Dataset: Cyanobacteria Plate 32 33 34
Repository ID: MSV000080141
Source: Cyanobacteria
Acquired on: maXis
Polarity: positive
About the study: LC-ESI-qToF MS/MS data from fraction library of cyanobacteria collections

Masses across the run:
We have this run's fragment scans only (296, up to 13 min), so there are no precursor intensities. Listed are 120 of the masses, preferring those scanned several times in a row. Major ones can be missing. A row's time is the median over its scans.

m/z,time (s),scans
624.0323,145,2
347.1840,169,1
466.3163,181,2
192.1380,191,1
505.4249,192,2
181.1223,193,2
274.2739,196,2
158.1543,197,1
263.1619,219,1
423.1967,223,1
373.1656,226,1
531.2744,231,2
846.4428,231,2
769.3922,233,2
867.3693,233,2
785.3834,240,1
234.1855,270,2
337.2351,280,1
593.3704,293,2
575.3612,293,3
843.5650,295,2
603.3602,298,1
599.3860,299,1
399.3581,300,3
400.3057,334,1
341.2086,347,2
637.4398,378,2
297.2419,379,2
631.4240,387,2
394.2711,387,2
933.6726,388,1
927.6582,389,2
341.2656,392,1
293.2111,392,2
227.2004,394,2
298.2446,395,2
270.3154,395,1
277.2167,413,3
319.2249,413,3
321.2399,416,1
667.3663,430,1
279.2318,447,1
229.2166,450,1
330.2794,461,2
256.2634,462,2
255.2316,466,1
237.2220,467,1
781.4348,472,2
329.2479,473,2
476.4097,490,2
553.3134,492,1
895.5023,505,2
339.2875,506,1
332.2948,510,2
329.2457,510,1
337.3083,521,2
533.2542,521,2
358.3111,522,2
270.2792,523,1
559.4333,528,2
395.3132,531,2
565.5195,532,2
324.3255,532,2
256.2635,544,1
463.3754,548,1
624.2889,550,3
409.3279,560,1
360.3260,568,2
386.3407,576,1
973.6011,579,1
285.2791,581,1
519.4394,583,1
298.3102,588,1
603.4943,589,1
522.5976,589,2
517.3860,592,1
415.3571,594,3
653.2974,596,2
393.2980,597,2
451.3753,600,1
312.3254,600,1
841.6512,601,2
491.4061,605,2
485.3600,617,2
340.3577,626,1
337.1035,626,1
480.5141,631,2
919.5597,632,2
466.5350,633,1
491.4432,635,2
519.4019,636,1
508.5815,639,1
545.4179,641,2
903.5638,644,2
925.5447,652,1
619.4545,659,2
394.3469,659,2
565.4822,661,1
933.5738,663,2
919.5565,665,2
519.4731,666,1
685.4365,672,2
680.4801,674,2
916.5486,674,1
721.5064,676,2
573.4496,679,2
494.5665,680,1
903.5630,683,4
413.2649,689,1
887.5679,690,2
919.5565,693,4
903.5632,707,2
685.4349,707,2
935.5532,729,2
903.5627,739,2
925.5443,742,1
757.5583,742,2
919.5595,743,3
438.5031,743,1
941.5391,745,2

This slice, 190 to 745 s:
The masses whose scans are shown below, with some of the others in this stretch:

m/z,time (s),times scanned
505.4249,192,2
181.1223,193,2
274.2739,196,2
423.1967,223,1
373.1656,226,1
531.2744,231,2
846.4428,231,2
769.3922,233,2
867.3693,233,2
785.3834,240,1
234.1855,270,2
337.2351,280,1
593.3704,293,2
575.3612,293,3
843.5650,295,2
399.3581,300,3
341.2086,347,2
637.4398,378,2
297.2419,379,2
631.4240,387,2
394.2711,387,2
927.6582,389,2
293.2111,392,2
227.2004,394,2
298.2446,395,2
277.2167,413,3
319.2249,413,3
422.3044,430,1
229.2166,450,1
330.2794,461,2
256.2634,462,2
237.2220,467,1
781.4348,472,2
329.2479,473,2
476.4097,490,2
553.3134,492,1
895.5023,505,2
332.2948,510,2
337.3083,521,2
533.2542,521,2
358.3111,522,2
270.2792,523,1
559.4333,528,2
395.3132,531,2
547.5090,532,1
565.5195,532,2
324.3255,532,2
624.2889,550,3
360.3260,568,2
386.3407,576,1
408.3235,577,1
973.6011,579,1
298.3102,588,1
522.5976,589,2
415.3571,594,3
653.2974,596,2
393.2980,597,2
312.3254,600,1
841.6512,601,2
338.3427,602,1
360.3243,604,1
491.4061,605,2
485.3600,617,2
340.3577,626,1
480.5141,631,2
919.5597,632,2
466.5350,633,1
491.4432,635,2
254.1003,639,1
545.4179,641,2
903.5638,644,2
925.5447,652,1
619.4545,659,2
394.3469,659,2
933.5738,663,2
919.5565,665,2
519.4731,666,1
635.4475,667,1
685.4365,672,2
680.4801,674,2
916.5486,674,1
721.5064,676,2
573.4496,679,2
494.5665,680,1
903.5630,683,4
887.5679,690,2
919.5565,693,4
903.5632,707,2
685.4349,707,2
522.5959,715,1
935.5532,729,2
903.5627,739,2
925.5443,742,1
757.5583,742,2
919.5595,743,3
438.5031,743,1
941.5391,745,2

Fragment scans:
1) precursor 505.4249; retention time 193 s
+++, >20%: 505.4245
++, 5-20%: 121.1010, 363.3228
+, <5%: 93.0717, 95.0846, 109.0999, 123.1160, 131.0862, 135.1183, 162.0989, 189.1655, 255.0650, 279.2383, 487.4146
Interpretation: Mass differences fit H2O to 487.4146. Small ions: 131.0862 C10H11+, 123.1160 C9H15+, 121.1010 C9H13+. No confident formula. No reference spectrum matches.

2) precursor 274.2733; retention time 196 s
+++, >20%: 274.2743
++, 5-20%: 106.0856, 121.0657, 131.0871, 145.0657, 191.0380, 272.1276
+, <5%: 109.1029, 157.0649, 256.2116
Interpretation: Ion formula C16H36NO2+; adduct and structure open. This scan alone may not settle the call.

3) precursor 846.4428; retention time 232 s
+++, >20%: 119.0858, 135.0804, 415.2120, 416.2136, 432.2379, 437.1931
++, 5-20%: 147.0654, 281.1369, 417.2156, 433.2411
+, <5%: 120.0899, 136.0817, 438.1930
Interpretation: Best ion formula, uncertain: C48H64NO12+. This ion alone may not settle the call.

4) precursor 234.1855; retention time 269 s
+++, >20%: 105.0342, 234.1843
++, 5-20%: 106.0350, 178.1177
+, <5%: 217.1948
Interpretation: Ion formula C15H24NO+; adduct and structure open.

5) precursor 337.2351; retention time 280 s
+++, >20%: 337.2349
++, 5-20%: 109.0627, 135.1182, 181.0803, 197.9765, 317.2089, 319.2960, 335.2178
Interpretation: Best ion formula, uncertain: C20H33O4+. This scan alone may not settle the call.

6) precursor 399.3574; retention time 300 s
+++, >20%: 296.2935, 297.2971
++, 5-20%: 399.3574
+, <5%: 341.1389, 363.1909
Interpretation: [M+H]+ of C23H46N2O3; probably pendecamaine, CCCCCCCCCCCCCCCC(=O)NCCC[N+](C)(C)CC(=O)[O-] or a near isomer. Class: Carboxylic acids and derivatives.

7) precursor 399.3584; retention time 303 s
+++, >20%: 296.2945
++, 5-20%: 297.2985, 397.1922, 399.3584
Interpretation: [M+H]+ of C23H46N2O3; probably pendecamaine, CCCCCCCCCCCCCCCC(=O)NCCC[N+](C)(C)CC(=O)[O-] or a near isomer.

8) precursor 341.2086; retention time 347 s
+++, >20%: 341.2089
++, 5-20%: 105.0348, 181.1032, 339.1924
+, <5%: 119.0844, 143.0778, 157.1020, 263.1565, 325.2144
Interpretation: Ion formula C20H30NaO3+; adduct and structure open. This ion alone may not settle the call.

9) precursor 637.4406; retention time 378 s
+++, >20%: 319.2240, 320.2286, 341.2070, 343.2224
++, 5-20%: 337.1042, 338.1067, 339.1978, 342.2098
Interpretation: Best ion formula, uncertain: C35H61N2O8+. This scan alone may not settle the call.

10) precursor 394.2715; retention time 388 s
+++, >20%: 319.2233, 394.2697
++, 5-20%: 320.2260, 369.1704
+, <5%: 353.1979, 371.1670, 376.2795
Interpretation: Ion formula C24H37NNaO2+; adduct and structure open. This ion alone may not settle the call. Some main peaks are unassigned, so the spectrum may be mixed.

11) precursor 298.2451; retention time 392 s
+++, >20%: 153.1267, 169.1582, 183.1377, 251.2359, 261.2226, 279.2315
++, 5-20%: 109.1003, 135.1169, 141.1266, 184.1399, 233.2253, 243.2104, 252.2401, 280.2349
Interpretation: No confident formula. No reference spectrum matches.

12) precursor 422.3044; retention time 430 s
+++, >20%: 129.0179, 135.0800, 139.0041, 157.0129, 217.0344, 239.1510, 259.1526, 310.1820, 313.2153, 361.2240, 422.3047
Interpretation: Ion formula C28H40NO2+; adduct and structure open. This scan alone may not settle the call. Some main peaks are unassigned, so the spectrum may be mixed.

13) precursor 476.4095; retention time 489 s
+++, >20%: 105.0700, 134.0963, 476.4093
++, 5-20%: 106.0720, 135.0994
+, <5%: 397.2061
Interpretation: Small ions: 134.0963 C9H12N+, 105.0700 C8H9+. Candidate ion formulas, none certain: C30H54NO3+ 0.32. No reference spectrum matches.

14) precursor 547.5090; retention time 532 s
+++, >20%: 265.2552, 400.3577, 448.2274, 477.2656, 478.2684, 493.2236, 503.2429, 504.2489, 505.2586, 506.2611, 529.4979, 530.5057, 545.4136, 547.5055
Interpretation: Mass differences fit H2O to 529.4979. Best ion formula, uncertain: C36H67O3+. Some main peaks are unassigned, so the spectrum may be mixed.

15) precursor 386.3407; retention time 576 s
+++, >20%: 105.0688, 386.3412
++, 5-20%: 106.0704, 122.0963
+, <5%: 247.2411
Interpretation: A weak lead: FA 18:1 amide of phenethylamine, C26H43NO, [M+H]+.

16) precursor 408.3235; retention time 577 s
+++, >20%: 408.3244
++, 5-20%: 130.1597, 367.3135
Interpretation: Elutes with scan 15, and the two masses fit one molecule, C26H43NO, as [M+H]+ there and [M+Na]+ here. Without that clue: Best ion formula, uncertain: C21H47NO4P+. This scan alone may not settle the call.

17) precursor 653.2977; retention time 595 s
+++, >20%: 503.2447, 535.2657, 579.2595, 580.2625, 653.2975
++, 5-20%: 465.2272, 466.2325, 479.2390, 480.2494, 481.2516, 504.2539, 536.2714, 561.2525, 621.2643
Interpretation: Ion C37H41N4O7+, likely [M+H]+ of C37H40N4O7; structure open.
Structure candidates for C37H40N4O7 [M+H]+, most likely first: C=Cc1c2[nH]c(c1C)C=C1N=C(C(=C(O)C(=O)OC)C3=NC(=CC4=NC(=C2)C(C)=C4CC)C(C)=C3C(=O)OC)C(CCC(=O)OC)C1C: 0.12 | none of these: 0.88

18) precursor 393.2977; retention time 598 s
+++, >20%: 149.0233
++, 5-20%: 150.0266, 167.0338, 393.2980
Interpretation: Ion C22H42NaO4+, likely [M+Na]+ of C22H42O4; structure open.

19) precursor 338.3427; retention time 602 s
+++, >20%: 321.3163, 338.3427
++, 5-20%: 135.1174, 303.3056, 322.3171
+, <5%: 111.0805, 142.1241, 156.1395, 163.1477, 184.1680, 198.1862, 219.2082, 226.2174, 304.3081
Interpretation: Mass differences fit NH3 to 321.3163, H2O + NH3 to 303.3056. A weak lead: FA 22:1 amide, C22H43NO, [M+H]+.

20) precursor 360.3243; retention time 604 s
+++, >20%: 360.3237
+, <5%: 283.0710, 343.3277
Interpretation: Elutes with scan 19, and together they fit one molecule, C22H43NO, as [M+H]+ there and [M+Na]+ here. That would make the ion C22H43NNaO+.

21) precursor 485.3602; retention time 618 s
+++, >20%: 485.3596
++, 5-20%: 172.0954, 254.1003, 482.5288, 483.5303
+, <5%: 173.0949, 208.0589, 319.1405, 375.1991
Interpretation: Best ion formula, uncertain: C26H54KO5+. This ion alone may not settle the call.

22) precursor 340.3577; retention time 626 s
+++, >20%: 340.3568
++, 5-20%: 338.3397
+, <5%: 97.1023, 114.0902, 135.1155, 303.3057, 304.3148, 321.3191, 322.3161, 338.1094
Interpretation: Best ion formula, uncertain: C22H46NO+. This scan alone may not settle the call.

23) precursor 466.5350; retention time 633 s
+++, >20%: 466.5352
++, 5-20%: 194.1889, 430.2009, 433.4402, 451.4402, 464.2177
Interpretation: Best ion formula, uncertain: C32H68N+.

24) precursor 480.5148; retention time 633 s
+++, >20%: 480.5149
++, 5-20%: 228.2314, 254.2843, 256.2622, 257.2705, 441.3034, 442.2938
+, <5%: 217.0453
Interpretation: Best ion formula, uncertain: C32H66NO+.
Structure candidates for C32H65NO [M+H]+, most likely first: N-hexadecylhexadecanamide, CCCCCCCCCCCCCCCCNC(=O)CCCCCCCCCCCCCCC: 0.39 | N-octadecyltetradecanamide, CCCCCCCCCCCCCCCCCCNC(=O)CCCCCCCCCCCCC: 0.09 | 2-ethyl-N-hexadecyltetradecanamide, CCCCCCCCCCCCCCCCNC(=O)C(CC)CCCCCCCCCCCC: 0.07 | 2-hexyl-N-(2-hexyldecyl)decanamide, CCCCCCCCC(CCCCCC)CNC(=O)C(CCCCCC)CCCCCCCC: 0.05 | none of these: 0.40

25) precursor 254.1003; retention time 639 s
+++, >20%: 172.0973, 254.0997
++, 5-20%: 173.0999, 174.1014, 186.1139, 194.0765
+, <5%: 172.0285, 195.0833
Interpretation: Ion C10H17NNaO5+, likely [M+Na]+ of C10H17NO5; structure open. Class: Carboxylic acids and derivatives. This scan alone may not settle the call.
Structure candidates for C10H17NO5 [M+Na]+, most likely first: 2-[acetyl(2-acetyloxyethyl)amino]ethyl acetate, CC(=O)OCCN(CCOC(C)=O)C(C)=O: 0.28 | CC(=O)OC1CN2CCC(O)C2C(O)C1O: 0.05 | (2-acetamido-3-acetyloxy-2-methylpropyl) acetate, CC(=O)NC(C)(COC(C)=O)COC(C)=O: 0.04 | CC(=O)OC1CCN2CC(O)C(O)C(O)C12: 0.03 | none of these: 0.60

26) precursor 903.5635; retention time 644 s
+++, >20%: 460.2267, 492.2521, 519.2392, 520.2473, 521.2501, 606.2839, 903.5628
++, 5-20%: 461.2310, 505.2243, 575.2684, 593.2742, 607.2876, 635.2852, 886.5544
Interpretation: Best ion formula, uncertain: C55H75N4O7+. Class: Tetrapyrroles and derivatives. This scan alone may not settle the call.

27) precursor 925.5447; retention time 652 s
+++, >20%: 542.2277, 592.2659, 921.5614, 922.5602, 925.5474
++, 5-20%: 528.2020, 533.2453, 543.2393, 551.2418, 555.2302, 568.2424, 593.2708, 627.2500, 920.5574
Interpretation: Best ion formula, uncertain: C55H74N4NaO7+. Class: Tetrapyrroles and derivatives. This ion alone may not settle the call.

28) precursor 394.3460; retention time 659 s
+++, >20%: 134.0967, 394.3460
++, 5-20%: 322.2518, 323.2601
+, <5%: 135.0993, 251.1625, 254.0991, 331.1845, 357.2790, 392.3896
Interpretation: [M+H]+ of C28H43N; best candidate, uncertain: DODPA, CC(C)(C)CC(C)(C)c1ccc(Nc2ccc(C(C)(C)CC(C)(C)C)cc2)cc1. Class: Benzene and substituted derivatives.
Structure candidates for C28H43N [M+H]+, most likely first: DODPA, CC(C)(C)CC(C)(C)c1ccc(Nc2ccc(C(C)(C)CC(C)(C)C)cc2)cc1: 0.68 | CCCCCC(C)(C)c1ccc(Nc2ccc(C(C)(C)CCCCC)cc2)cc1: 0.12 | CCC(C)(C)C(C)(C)c1ccc(Nc2ccc(C(C)(C)C(C)(C)CC)cc2)cc1: 0.04 | none of these: 0.16

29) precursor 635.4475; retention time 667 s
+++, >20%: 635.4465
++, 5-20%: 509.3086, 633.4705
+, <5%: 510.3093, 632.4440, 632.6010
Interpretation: Ion formula C35H64NaO8+; adduct and structure open. This scan alone may not settle the call.

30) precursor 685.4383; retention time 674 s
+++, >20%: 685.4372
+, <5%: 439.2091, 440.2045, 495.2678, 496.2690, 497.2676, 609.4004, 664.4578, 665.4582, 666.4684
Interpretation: Best ion formula, uncertain: C42H63NaO4P+.

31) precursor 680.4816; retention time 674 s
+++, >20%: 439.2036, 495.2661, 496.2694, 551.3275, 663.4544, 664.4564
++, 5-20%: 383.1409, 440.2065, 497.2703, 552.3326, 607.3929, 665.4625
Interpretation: Mass differences fit NH3 to 663.4544. Likely Tris(2,4-di-tert-butylphenyl)phosphate, CC(C)(C)c1ccc(OP(=O)(Oc2ccc(C(C)(C)C)cc2C(C)(C)C)Oc2ccc(C(C)(C)C)cc2C(C)(C)C)c(C(C)(C)C)c1 (C42H63O4P, [M+NH4]+). Class: Organic phosphoric acids and derivatives.
Structure candidates for C42H63O4P [M+NH4]+, most likely first: Tris(2,4-di-tert-butylphenyl)phosphate, CC(C)(C)c1ccc(OP(=O)(Oc2ccc(C(C)(C)C)cc2C(C)(C)C)Oc2ccc(C(C)(C)C)cc2C(C)(C)C)c(C(C)(C)C)c1: 0.78 | none of these: 0.22

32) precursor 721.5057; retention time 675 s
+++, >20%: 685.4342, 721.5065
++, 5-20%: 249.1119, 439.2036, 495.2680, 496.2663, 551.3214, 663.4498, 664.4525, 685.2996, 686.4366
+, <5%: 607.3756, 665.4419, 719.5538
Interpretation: Best ion formula, uncertain: C44H70N2O4P+. This ion alone may not settle the call.

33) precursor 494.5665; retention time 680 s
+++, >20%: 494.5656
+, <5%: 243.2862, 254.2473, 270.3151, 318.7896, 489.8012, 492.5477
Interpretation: Best ion formula, uncertain: C34H72N+.

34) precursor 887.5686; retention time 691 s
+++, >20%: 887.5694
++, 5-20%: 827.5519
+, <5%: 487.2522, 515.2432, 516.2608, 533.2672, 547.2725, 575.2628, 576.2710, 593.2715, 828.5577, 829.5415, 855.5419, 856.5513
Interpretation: Mass differences fit CH4O to 855.5419. Best ion formula, uncertain: C55H75N4O6+. Class: Tetrapyrroles and derivatives.
Structure candidates for C55H74N4O6 [M+H]+, most likely first: C=CC1=C(C)C2=NC1=CC1=NC(=Cc3[nH]c4c(c3C)=C(O)C(C(=O)OC)C=4C3=NC(=C2)C(C)C3CCC(=O)OCC=C(C)CCCC(C)CCCC(C)CCCC(C)C)C(CC)=C1CO: 0.06 | CCC1c2cc3[nH]c4c(c3C)C(=O)C(C(=O)OC)=c4c3nc(cc4[nH]c(cc(n2)C1C)c(=C(C)O)c4C)C(C)C3CCC(=O)OCC=C(C)CCCC(C)CCCC(C)CCC=C(C)C: 0.06 | C=Cc1c(C)c2cc3nc(c4c5[nH]c(cc6nc(cc1[nH]2)C(C)=C6CC)c(C)c5=C(O)C4C(=O)OC)C(CCC(=O)OCC1OC1(C)CCCC(C)CCCC(C)CCCC(C)C)C=3C (in silico): 0.03 | none of these: 0.85

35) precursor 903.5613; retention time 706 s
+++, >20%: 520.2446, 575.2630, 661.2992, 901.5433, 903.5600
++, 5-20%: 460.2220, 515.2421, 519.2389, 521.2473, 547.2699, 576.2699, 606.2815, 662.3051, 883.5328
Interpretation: Best ion formula, uncertain: C55H75N4O7+. This scan alone may not settle the call.

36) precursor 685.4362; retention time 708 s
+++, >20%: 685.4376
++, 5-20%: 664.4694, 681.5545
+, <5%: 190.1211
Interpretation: Best ion formula, uncertain: C42H63NaO4P+. This ion alone may not settle the call.

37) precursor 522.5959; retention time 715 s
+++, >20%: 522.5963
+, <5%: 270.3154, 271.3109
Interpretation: Ion formula C36H76N+; adduct and structure open. This scan alone may not settle the call.

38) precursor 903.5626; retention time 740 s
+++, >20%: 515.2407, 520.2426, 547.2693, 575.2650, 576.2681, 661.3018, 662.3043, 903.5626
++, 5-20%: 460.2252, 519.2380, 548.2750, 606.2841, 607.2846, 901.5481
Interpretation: Best ion formula, uncertain: C55H75N4O7+. This scan alone may not settle the call.
Structure candidates for C55H74N4O7 [M+H]+, most likely first: C=Cc1c(C)c2cc3nc(c4c5nc(cc6[nH]c(cc1[nH]2)c(C)c6CC)C(C)=C5C(=O)OC4(O)C(=O)OC)C(CCC(=O)OCC=C(C)CCCC(C)CCCC(C)CCCC(C)C)C3C: 0.14 | none of these: 0.86

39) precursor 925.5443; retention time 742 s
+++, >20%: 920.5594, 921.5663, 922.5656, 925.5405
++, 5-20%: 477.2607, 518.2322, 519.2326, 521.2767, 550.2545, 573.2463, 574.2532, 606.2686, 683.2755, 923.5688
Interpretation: Best ion formula, uncertain: C55H74N4NaO7+. This scan alone may not settle the call.

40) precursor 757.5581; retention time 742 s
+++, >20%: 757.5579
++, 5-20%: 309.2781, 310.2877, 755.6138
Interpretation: Ion C44H78NaO8+, likely [M+Na]+ of C44H78O8; structure open. Class: Benzene and substituted derivatives. This ion alone may not settle the call.

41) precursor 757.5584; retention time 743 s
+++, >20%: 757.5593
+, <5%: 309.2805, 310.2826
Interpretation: Ion formula C44H78NaO8+; adduct and structure open. This ion alone may not settle the call.

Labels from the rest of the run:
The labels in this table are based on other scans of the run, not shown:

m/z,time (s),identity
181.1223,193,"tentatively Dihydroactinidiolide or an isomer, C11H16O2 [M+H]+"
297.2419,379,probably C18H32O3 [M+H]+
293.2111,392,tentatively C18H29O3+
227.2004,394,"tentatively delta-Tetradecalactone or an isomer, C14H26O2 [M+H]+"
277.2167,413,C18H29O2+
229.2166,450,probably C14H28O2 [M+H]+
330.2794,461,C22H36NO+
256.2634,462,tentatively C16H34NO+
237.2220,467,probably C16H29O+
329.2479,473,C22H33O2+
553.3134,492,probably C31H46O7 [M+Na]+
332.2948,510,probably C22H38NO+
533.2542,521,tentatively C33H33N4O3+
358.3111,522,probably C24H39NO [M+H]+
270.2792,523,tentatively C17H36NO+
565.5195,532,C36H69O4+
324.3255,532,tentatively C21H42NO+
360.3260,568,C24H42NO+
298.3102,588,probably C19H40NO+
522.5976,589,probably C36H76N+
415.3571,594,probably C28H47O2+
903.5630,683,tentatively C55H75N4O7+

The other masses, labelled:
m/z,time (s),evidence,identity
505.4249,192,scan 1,unknown
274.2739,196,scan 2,probably C16H36NO2+
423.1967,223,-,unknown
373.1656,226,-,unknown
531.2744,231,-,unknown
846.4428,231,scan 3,tentatively C48H64NO12+
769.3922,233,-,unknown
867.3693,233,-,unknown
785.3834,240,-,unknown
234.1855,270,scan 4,probably C15H24NO+
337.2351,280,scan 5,tentatively C20H33O4+
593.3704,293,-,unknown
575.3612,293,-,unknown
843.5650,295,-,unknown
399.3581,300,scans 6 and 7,"likely pendecamaine or an isomer, C23H46N2O3 [M+H]+, usually a lab contaminant"
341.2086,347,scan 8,probably C20H30NaO3+
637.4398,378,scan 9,tentatively C35H61N2O8+
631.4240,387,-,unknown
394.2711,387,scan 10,probably C24H37NNaO2+ (the spectrum may be mixed)
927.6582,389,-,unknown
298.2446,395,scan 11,unknown
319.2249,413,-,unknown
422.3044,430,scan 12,probably C28H40NO2+ (the spectrum may be mixed)
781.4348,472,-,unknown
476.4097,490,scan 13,unknown
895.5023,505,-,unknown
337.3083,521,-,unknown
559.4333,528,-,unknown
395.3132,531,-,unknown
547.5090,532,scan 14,tentatively C36H67O3+ (the spectrum may be mixed)
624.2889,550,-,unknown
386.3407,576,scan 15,"tentatively FA 18:1 amide of phenethylamine, C26H43NO [M+H]+"
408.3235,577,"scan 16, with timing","tentatively C21H47NO4P+, though it may just be [M+Na]+ of the molecule that gives 386.3407 (tentatively FA 18:1 amide of phenethylamine)"
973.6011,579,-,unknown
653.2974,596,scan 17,probably C37H40N4O7 [M+H]+
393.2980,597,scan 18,probably C22H42O4 [M+Na]+
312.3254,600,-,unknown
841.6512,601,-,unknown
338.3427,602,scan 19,"tentatively FA 22:1 amide, C22H43NO [M+H]+, usually a lab contaminant"
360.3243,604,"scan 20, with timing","probably [M+Na]+ of the molecule that gives 338.3427 (tentatively FA 22:1 amide), usually a lab contaminant"
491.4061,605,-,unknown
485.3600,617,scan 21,tentatively C26H54KO5+
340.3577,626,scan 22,tentatively C22H46NO+
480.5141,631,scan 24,tentatively C32H66NO+
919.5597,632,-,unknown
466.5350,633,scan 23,tentatively C32H68N+
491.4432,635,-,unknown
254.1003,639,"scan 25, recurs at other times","probably C10H17NO5 [M+Na]+ (perhaps background, or a peak's tail)"
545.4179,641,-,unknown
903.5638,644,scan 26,tentatively C55H75N4O7+
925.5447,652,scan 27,tentatively C55H74N4NaO7+
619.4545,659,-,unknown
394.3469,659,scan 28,"tentatively DODPA, C28H43N [M+H]+, usually a lab contaminant"
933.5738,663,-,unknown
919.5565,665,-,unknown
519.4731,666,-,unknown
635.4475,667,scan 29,probably C35H64NaO8+
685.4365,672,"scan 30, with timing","probably [M+Na]+ of the molecule that gives 680.4801 (likely Tris(2,4-di-tert-butylphenyl)phosphate), usually a lab contaminant"
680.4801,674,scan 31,"likely Tris(2,4-di-tert-butylphenyl)phosphate, C42H63O4P [M+NH4]+, usually a lab contaminant"
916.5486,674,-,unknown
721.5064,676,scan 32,tentatively C44H70N2O4P+
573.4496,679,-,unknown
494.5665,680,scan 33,tentatively C34H72N+
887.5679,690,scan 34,tentatively C55H75N4O6+
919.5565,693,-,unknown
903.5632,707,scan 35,tentatively C55H75N4O7+
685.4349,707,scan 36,tentatively C42H63NaO4P+
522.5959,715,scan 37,probably C36H76N+
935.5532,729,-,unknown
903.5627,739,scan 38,tentatively C55H75N4O7+
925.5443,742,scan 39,tentatively C55H74N4NaO7+
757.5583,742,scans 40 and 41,probably C44H78O8 [M+Na]+
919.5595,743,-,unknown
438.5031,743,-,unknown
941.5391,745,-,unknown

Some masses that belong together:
- At 602 s, 2 masses probably come from one molecule, tentatively FA 22:1 amide (C22H43NO), usually a lab contaminant: 338.3427 [M+H]+ and 360.3243 [M+Na]+.
- At 674 s, 2 masses probably come from one molecule, likely Tris(2,4-di-tert-butylphenyl)phosphate (C42H63O4P), usually a lab contaminant: 680.4801 [M+NH4]+ and 685.4365 [M+Na]+.